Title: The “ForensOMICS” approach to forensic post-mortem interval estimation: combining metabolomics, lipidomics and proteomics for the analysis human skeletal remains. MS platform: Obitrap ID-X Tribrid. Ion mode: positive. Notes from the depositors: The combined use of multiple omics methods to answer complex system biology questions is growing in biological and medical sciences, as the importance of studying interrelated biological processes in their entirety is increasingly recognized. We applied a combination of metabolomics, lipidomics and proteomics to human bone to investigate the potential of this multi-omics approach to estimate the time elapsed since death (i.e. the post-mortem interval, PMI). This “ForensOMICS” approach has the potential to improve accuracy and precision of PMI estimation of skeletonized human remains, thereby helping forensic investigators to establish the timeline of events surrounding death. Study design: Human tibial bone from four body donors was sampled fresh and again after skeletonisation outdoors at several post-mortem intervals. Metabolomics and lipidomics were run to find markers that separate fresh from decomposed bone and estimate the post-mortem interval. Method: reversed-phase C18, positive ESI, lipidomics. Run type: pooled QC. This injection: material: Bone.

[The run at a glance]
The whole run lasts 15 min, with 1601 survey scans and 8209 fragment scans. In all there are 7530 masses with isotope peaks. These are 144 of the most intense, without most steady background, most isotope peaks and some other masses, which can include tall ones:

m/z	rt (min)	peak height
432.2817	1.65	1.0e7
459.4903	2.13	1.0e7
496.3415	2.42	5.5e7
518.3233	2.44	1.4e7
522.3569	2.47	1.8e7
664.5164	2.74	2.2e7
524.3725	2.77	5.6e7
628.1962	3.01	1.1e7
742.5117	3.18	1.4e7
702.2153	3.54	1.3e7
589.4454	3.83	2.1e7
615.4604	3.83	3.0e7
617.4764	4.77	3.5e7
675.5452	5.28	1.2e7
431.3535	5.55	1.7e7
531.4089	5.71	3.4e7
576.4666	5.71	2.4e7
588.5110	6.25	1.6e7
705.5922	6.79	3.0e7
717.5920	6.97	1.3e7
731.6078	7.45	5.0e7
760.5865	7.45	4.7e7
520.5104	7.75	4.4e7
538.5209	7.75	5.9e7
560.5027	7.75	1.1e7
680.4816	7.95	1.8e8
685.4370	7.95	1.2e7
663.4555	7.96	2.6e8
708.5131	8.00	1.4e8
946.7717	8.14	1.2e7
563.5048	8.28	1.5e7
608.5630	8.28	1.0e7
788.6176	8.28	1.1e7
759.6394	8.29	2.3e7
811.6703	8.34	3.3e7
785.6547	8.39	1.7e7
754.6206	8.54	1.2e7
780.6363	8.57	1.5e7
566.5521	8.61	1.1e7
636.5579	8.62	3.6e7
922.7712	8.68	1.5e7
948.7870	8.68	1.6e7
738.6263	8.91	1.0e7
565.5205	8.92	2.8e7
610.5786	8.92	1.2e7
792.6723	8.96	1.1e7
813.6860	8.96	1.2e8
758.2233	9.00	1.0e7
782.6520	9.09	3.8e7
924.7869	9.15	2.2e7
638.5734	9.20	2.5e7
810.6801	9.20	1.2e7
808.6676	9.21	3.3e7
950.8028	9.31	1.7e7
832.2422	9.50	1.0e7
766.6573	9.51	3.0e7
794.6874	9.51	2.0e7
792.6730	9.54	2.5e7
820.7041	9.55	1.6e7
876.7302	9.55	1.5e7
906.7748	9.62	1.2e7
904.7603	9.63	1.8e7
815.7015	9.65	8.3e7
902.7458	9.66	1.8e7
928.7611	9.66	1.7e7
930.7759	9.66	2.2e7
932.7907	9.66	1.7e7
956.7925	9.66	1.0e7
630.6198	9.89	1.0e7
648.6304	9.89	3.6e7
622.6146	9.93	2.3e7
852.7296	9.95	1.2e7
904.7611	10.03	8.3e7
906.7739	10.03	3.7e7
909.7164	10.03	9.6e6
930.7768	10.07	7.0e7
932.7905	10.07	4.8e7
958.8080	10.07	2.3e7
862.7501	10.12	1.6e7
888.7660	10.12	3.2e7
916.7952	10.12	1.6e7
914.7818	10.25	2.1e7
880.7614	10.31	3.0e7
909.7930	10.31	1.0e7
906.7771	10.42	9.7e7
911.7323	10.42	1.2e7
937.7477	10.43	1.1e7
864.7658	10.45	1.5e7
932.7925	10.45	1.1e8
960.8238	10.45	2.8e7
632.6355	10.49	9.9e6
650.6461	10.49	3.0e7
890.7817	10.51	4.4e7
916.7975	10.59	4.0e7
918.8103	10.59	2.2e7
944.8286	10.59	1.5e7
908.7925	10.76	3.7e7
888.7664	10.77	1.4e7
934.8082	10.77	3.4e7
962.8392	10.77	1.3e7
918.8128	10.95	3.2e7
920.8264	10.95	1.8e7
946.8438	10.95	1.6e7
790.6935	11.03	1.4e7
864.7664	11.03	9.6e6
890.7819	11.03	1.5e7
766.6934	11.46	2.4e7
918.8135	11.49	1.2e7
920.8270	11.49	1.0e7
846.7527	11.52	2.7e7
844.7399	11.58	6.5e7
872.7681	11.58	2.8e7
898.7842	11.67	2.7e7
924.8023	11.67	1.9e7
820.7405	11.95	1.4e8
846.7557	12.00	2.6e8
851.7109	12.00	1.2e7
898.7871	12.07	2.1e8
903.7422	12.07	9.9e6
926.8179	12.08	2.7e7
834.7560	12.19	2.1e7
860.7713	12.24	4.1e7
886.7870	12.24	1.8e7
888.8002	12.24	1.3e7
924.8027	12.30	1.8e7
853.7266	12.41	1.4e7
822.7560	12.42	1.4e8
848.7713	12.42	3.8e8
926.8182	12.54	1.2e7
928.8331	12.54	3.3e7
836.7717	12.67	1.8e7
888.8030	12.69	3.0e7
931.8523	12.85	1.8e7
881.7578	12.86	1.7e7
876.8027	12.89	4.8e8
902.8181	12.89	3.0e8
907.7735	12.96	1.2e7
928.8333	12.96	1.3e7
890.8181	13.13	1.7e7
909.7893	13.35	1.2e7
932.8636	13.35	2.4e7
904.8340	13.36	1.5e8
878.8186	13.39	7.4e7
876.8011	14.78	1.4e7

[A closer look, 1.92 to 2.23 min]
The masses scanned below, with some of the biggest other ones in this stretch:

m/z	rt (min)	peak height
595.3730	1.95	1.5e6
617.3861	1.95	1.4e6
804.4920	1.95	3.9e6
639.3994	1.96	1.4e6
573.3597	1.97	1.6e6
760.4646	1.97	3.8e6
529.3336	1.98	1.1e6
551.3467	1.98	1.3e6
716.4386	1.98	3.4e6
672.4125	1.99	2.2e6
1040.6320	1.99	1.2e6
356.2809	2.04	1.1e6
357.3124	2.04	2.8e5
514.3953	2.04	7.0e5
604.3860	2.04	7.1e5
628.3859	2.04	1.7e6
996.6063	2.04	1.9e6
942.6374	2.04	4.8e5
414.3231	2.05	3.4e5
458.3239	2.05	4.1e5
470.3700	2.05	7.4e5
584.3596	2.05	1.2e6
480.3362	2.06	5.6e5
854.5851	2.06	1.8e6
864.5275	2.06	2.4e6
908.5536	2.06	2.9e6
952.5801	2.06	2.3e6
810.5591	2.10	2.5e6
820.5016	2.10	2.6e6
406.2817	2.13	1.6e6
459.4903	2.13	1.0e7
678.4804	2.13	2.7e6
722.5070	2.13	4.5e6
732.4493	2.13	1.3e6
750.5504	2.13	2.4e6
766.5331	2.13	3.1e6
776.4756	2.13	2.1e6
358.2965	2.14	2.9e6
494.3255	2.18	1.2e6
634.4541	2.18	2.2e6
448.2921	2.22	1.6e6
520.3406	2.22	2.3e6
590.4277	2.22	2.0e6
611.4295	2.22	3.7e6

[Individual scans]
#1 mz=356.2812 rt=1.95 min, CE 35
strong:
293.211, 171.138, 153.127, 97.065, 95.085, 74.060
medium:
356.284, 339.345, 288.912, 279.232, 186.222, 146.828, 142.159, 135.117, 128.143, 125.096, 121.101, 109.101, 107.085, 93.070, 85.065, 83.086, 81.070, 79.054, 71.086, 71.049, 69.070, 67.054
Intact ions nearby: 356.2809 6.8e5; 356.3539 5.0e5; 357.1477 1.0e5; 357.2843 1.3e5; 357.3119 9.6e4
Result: Best ion formula, uncertain: C20H38NO4+. A better scan would help confirm this. (p = 0.85).
Annotated peaks: 67.054 C5H7+; 69.070 C5H9+; 71.049 C4H7O+; 71.086 C5H11+; 74.060 C3H8NO+; 79.054 C6H7+; 81.070 C6H9+; 83.086 C6H11+; 85.065 C5H9O+; 93.070 C7H9+; 95.085 C7H11+; 97.065 C6H9O+; 107.085 C8H11+; 109.101 C8H13+; 121.101 C9H13+; 125.096 C8H13O+; 128.143 C8H18N+; 135.117 C10H15+; 142.159 C9H20N+; 153.127 C10H17O+; 171.138 C10H19O2+; 186.222 C12H28N+; 279.232 C18H31O2+ (C2H7NO2 lost); 293.211 C18H29O3+

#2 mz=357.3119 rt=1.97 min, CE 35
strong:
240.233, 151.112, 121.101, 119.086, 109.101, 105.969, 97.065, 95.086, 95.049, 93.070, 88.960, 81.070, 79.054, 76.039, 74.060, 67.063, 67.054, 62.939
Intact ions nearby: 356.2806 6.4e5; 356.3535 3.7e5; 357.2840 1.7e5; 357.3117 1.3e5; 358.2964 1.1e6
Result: A weak lead: FA 18:1 amide of glycine, C20H37NO3, [M+NH4]+. (p = 0.56) The spectrum may be mixed.
Annotated peaks: 67.054 C5H7+; 74.060 C3H8NO+; 76.039 C2H6NO2+; 79.054 C6H7+; 81.070 C6H9+; 93.070 C7H9+; 95.049 C6H7O+; 95.086 C7H11+; 97.065 C6H9O+; 109.101 C8H13+; 119.086 C9H11+; 121.101 C9H13+; 151.112 C10H15O+; 240.233 C15H30NO+

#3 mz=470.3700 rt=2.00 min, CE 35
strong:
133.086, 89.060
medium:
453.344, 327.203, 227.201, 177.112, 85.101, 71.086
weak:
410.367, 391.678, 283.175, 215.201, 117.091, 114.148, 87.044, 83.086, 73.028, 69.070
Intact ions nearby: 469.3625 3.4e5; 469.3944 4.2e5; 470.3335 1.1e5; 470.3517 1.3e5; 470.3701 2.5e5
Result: Tentatively CCCCCCCCCOCCOCCOCCOCCOCCOCCOCCO (C23H48O8, [M+NH4]+). (p = 0.59) Likely class: Organooxygen compounds. The spectrum may be mixed.
Annotated peaks: 69.070 C5H9+; 71.086 C5H11+; 73.028 C3H5O2+; 83.086 C6H11+; 85.101 C6H13+; 87.044 C4H7O2+; 89.060 C4H9O2+; 117.091 C6H13O2+; 215.201 C13H27O2+; 227.201 C14H27O2+; 283.175 C12H27O7+; 327.203 C14H31O8+; 453.344 C23H49O8+ (NH3 lost)
Possible structures for C23H48O8 [M+NH4]+ (probability): 0.59 CCCCCCCCCOCCOCCOCCOCCOCCOCCOCCO; 0.41 none of these

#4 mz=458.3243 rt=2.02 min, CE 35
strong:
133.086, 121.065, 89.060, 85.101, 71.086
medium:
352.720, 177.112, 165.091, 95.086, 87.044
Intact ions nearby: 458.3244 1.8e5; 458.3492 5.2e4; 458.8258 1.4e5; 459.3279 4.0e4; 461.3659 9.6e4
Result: Best ion formula, uncertain: C26H45NNaO4+. This ion alone may not settle the call. (p = 0.68) The spectrum may be mixed.
Annotated peaks: 71.086 C5H11+; 85.101 C6H13+; 87.044 C4H7O2+; 95.086 C7H11+; 121.065 C8H9O+; 165.091 C10H13O2+

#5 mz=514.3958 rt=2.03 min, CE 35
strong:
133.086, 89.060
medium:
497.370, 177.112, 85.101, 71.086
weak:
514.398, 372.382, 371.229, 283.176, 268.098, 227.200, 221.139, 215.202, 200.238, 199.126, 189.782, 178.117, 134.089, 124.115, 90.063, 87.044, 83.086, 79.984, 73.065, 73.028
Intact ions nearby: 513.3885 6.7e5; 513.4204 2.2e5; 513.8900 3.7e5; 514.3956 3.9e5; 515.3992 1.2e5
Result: [M+NH4]+ of C25H52O9; a weak lead is CCCCCCCCCOCCOCCOCCOCCOCCOCCOCCOCCO or something close to it. (p = 0.52) Likely class: Organooxygen compounds. The spectrum may be mixed.
Annotated peaks: 71.086 C5H11+; 73.028 C3H5O2+; 73.065 C4H9O+; 85.101 C6H13+; 87.044 C4H7O2+; 89.060 C4H9O2+; 200.238 C13H30N+; 215.202 C13H27O2+; 221.139 C10H21O5+; 227.200 C14H27O2+; 371.229 C16H35O9+; 497.370 C25H53O9+ (NH3 lost); 514.398 precursor
Possible structures for C25H52O9 [M+NH4]+ (probability): 0.27 CCCCCCCCCOCCOCCOCCOCCOCCOCCOCCOCCO; 0.03 CC(C)CCCCCCOCCOCCOCCOCCOCCOCCOCCOCCO (in silico); 0.70 none of these

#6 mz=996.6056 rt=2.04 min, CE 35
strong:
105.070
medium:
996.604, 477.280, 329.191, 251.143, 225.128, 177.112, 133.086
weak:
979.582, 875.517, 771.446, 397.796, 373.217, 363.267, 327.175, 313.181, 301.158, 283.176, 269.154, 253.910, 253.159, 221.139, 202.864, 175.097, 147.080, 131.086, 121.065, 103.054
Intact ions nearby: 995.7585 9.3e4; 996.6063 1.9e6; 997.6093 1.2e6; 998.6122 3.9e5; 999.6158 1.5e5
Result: Low-mass fragments fit 131.086 C10H11+, 121.065 C8H9O+, 105.070 C8H9+. No formula scored well. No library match.

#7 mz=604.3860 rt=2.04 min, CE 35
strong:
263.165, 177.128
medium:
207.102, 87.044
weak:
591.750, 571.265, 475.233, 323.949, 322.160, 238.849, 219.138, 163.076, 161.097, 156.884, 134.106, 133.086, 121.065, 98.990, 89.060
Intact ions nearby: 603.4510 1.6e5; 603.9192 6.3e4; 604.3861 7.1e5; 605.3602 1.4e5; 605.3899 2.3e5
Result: Likely Cc1cc(CCC(=O)OCCOCCOCCOC(=O)CCc2cc(C)c(O)c(C(C)(C)C)c2)cc(C(C)(C)C)c1O (C34H50O8, [M+NH4]+). (p = 0.84). Likely class: Benzene and substituted derivatives.
Annotated peaks: 87.044 C4H7O2+; 121.065 C8H9O+; 163.076 C10H11O2+; 177.128 C12H17O+ (*Cc1cc(C)c(O)c(C(C)(C)C)c1); 207.102 C12H15O3+; 219.138 C14H19O2+ (*C(=O)CCc1cc(C)c(O)c(C(C)(C)C)c1); 263.165 C16H23O3+ (*CCOC(=O)CCc1cc(C)c(O)c(C(C)(C)C)c1); 475.233 C26H35O8+
Possible structures for C34H50O8 [M+NH4]+ (probability): 0.84 Cc1cc(CCC(=O)OCCOCCOCCOC(=O)CCc2cc(C)c(O)c(C(C)(C)C)c2)cc(C(C)(C)C)c1O; 0.16 none of these

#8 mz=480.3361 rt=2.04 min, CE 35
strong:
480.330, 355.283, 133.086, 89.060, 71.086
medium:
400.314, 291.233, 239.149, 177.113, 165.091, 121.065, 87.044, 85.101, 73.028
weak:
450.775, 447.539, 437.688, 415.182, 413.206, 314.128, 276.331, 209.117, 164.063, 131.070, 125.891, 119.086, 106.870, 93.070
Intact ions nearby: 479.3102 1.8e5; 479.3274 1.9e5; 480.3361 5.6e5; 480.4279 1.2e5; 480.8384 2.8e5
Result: Low-mass fragments fit 131.070 C6H11O3+, 121.065 C8H9O+, 119.086 C9H11+, 93.070 C7H9+, 89.060 C4H9O2+, 87.044 C4H7O2+, 85.101 C6H13+, 73.028 C3H5O2+, 71.086 C5H11+. Often a marker: 89.060 (polyethylene glycol unit); isomers are possible. Ranked ion formulas (unconfirmed): C24H50NO6S+ 0.42. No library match.

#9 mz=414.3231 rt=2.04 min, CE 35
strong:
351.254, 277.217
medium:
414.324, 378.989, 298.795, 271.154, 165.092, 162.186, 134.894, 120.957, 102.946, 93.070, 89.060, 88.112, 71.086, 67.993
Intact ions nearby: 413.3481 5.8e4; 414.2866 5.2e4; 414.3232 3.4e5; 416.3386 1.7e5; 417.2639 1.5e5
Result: Best ion formula, uncertain: C23H44NO5+. A better scan would help confirm this. (p = 0.83).
Annotated peaks: 71.086 C5H11+; 88.112 C5H14N+; 93.070 C7H9+; 165.092 C10H13O2+; 271.154 C14H23O5+; 351.254 C21H35O4+; 414.324 precursor

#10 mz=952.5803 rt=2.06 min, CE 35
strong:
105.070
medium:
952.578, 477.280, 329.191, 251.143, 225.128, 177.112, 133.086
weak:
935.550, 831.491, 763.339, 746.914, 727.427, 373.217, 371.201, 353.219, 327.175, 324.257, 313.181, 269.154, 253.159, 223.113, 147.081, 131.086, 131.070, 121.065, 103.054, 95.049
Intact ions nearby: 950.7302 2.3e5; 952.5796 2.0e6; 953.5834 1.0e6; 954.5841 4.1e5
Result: Low-mass fragments fit 131.086 C10H11+, 121.065 C8H9O+, 105.070 C8H9+, 95.049 C6H7O+. No formula scored well. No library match.

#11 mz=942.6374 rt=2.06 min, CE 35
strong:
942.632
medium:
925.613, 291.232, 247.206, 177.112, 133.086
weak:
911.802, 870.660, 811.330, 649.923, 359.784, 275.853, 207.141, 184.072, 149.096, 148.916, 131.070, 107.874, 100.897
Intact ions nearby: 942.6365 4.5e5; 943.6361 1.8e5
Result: C47H92NO17+; most likely C47H88O17 as [M+NH4]+. No structure assigned. A better scan would help confirm this. (p = 0.74).
Annotated peaks: 131.070 C6H11O3+; 149.096 C10H13O+; 247.206 C17H27O+; 291.232 C19H31O2+; 925.613 C47H89O17+ (NH3 lost); 942.632 precursor
Possible structures for C47H88O17 [M+NH4]+ (probability): 0.14 CCCCCCCCCc1ccc(OCCOCCOCCOCCOCCOCCOCCOCCOCCOCCOCCOCCOCCOCCOCCOCCO)cc1; 0.03 CCCCCC(C)(CC)c1ccc(OCCOCCOCCOCCOCCOCCOCCOCCOCCOCCOCCOCCOCCOCCOCCOCCO)cc1; 0.03 CCCCCCC(C)(C)c1ccc(OCCOCCOCCOCCOCCOCCOCCOCCOCCOCCOCCOCCOCCOCCOCCOCCO)cc1; 0.80 none of these

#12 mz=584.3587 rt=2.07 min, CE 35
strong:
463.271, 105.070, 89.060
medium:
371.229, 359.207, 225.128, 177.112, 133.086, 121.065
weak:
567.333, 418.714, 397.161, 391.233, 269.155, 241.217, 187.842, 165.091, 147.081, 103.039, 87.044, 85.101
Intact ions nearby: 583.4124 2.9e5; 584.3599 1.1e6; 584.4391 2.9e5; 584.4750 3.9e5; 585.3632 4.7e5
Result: Ranked ion formulas (unconfirmed): C34H50NO7+ 0.89. Under C34H50NO7+: assigned ions: 567.333 C34H47O7+, 359.207 C18H31O7+, 269.155 C18H21O2+, 241.217 C15H29O2+, 225.128 C16H17O+, 165.091 C10H13O2+, 147.081 C10H11O+, 121.065 C8H9O+, 105.070 C8H9+, 103.039 C4H7O3+, 87.044 C4H7O2+, 85.101 C6H13+. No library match. The spectrum may be mixed.

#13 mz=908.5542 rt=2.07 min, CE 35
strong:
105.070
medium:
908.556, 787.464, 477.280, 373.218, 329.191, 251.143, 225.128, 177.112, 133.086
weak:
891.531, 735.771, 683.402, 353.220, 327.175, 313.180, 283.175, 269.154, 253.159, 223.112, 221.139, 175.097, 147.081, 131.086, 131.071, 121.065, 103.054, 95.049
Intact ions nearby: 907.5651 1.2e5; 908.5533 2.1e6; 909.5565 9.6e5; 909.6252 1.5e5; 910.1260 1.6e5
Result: Low-mass fragments fit 131.086 C10H11+, 121.065 C8H9O+, 105.070 C8H9+. No formula scored well. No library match.

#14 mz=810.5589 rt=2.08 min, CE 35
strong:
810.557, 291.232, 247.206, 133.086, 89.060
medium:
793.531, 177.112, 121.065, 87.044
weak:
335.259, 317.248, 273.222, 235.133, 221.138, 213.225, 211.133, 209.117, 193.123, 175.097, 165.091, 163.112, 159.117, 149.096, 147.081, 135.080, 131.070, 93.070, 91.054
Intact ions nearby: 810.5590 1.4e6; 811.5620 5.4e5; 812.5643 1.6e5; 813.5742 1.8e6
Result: Best ion formula, uncertain: C41H80NO14+. A better scan would help confirm this. (p = 0.70).
Annotated peaks: 87.044 C4H7O2+; 89.060 C4H9O2+; 91.054 C7H7+; 93.070 C7H9+; 121.065 C8H9O+; 131.070 C6H11O3+; 135.080 C9H11O+; 147.081 C10H11O+; 149.096 C10H13O+; 159.117 C12H15+; 163.112 C11H15O+; 165.091 C10H13O2+; 175.097 C8H15O4+; 193.123 C12H17O2+; 209.117 C12H17O3+; 211.133 C12H19O3+; 221.138 C10H21O5+; 235.133 C14H19O3+; 247.206 C17H27O+; 273.222 C19H29O+; 291.232 C19H31O2+; 317.248 C21H33O2+; 335.259 C21H35O3+; 793.531 C41H77O14+ (NH3 lost); 810.557 precursor
Possible structures for C41H76O14 [M+NH4]+ (probability): 0.31 CCCCCCCCCc1ccc(OCCOCCOCCOCCOCCOCCOCCOCCOCCOCCOCCOCCOCCO)cc1; 0.69 none of these

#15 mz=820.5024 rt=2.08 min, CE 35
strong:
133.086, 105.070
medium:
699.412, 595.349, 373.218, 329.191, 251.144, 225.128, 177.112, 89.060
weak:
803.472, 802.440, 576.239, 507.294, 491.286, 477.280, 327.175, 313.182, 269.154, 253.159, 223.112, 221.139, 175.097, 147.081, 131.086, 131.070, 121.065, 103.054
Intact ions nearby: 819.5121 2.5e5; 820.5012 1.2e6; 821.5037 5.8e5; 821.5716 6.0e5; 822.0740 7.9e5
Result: Low-mass fragments fit 131.086 C10H11+, 131.070 C6H11O3+, 121.065 C8H9O+, 105.070 C8H9+, 89.060 C4H9O2+. Often a marker: 89.060 (polyethylene glycol unit); isomers are possible. No formula scored well. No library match.

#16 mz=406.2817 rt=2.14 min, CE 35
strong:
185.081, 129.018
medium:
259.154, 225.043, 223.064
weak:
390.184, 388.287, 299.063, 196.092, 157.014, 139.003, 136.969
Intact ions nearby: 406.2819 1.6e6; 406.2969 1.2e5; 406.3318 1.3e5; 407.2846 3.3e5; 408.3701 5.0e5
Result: C20H40NO7+; most likely C20H36O7 as [M+NH4]+. No structure assigned. (p = 0.96). Likely class: Carboxylic acids and derivatives.
Annotated peaks: 129.018 C5H5O4+; 157.014 C6H5O5+; 185.081 C9H13O4+; 259.154 C13H23O5+
Possible structures for C20H36O7 [M+NH4]+ (probability): 0.28 CCCCCCOC(=O)C(O)(CC(=O)OCCCC)CC(=O)OCCCC; 0.15 CCCCCCOC(=O)CC(O)(CC(=O)OCCCC)C(=O)OCCCC (in silico); 0.04 tributyl 2-ethoxypropane-1,2,3-tricarboxylate, CCCCOC(=O)CC(CC(=O)OCCCC)(OCC)C(=O)OCCCC; 0.53 none of these

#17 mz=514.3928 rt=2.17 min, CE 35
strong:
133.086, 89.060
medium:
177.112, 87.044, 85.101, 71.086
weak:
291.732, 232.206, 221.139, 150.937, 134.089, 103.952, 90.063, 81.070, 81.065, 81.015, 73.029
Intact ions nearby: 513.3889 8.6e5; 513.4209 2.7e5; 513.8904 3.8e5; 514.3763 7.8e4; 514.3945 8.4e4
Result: Low-mass fragments fit 89.060 C4H9O2+, 87.044 C4H7O2+, 85.101 C6H13+, 81.070 C6H9+, 73.029 C3H5O2+, 71.086 C5H11+. Often a marker: 89.060 (polyethylene glycol unit); isomers are possible. No formula scored well. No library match. The spectrum may be mixed.

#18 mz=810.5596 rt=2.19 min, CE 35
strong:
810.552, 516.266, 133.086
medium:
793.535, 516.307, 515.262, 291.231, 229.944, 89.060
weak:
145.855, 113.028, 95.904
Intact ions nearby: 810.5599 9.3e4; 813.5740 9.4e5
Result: Low-mass fragments fit 89.060 C4H9O2+. Often a marker: 89.060 (polyethylene glycol unit); isomers are possible. No formula scored well. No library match.

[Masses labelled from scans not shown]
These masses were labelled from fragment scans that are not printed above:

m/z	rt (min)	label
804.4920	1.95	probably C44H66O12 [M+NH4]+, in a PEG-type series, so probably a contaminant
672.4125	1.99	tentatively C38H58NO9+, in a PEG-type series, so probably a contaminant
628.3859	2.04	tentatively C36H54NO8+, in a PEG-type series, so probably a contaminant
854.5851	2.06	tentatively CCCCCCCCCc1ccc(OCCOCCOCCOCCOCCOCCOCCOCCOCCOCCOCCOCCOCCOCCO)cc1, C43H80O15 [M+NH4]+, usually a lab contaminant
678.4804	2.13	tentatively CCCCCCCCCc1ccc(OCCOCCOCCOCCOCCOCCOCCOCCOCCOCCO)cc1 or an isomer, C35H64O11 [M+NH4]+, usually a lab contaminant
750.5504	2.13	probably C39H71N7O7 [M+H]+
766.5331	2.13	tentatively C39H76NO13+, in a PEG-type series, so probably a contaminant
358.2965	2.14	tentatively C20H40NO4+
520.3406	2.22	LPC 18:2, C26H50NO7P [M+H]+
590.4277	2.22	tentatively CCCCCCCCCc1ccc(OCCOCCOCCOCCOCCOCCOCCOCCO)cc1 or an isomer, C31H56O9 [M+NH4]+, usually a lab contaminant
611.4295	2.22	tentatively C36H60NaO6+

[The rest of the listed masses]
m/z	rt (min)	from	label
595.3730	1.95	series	likely a PEG-type polymer or detergent, in a series 44.026 Da apart in neutral mass
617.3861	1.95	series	likely a PEG-type polymer or detergent, in a series 44.026 Da apart in neutral mass
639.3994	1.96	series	likely a PEG-type polymer or detergent, in a series 44.026 Da apart in neutral mass
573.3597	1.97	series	likely a PEG-type polymer or detergent, in a series 44.026 Da apart in neutral mass
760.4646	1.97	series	likely a PEG-type polymer or detergent, in a series 44.026 Da apart in neutral mass
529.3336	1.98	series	likely a PEG-type polymer or detergent, in a series 44.026 Da apart in neutral mass
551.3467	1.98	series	likely a PEG-type polymer or detergent, in a series 44.026 Da apart in neutral mass
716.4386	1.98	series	likely a PEG-type polymer or detergent, in a series 44.026 Da apart in neutral mass
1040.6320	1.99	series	likely a PEG-type polymer or detergent, in a series 44.026 Da apart in neutral mass
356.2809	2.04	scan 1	tentatively C20H38NO4+
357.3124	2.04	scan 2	tentatively FA 18:1 amide of glycine, C20H37NO3 [M+NH4]+ (the spectrum may be mixed)
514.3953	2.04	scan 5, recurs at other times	tentatively CCCCCCCCCOCCOCCOCCOCCOCCOCCOCCOCCO or an isomer, C25H52O9 [M+NH4]+ (the spectrum may be mixed), usually a lab contaminant (perhaps background, or a peak's tail)
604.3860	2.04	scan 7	likely Cc1cc(CCC(=O)OCCOCCOCCOC(=O)CCc2cc(C)c(O)c(C(C)(C)C)c2)cc(C(C)(C)C)c1O, C34H50O8 [M+NH4]+, usually a lab contaminant
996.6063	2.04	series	likely a PEG-type polymer or detergent, in a series 44.026 Da apart in neutral mass
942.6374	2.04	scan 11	probably C47H88O17 [M+NH4]+
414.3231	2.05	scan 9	tentatively C23H44NO5+
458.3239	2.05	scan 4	tentatively C26H45NNaO4+ (the spectrum may be mixed)
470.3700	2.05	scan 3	tentatively CCCCCCCCCOCCOCCOCCOCCOCCOCCOCCO, C23H48O8 [M+NH4]+ (the spectrum may be mixed), usually a lab contaminant
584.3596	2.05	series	likely a PEG-type polymer or detergent, in a series 44.026 Da apart in neutral mass
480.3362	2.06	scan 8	unassigned
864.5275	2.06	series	likely a PEG-type polymer or detergent, in a series 44.026 Da apart in neutral mass
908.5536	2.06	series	likely a PEG-type polymer or detergent, in a series 44.026 Da apart in neutral mass
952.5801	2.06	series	likely a PEG-type polymer or detergent, in a series 44.026 Da apart in neutral mass
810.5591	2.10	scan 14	tentatively C41H80NO14+, in a PEG-type series, so probably a contaminant
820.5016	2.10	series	likely a PEG-type polymer or detergent, in a series 44.026 Da apart in neutral mass
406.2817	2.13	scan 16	probably C20H36O7 [M+NH4]+
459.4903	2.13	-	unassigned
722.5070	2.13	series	likely a PEG-type polymer or detergent, in a series 44.026 Da apart in neutral mass
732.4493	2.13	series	likely a PEG-type polymer or detergent, in a series 44.026 Da apart in neutral mass
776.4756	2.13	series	likely a PEG-type polymer or detergent, in a series 44.026 Da apart in neutral mass
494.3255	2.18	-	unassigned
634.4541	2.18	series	likely a PEG-type polymer or detergent, in a series 44.026 Da apart in neutral mass
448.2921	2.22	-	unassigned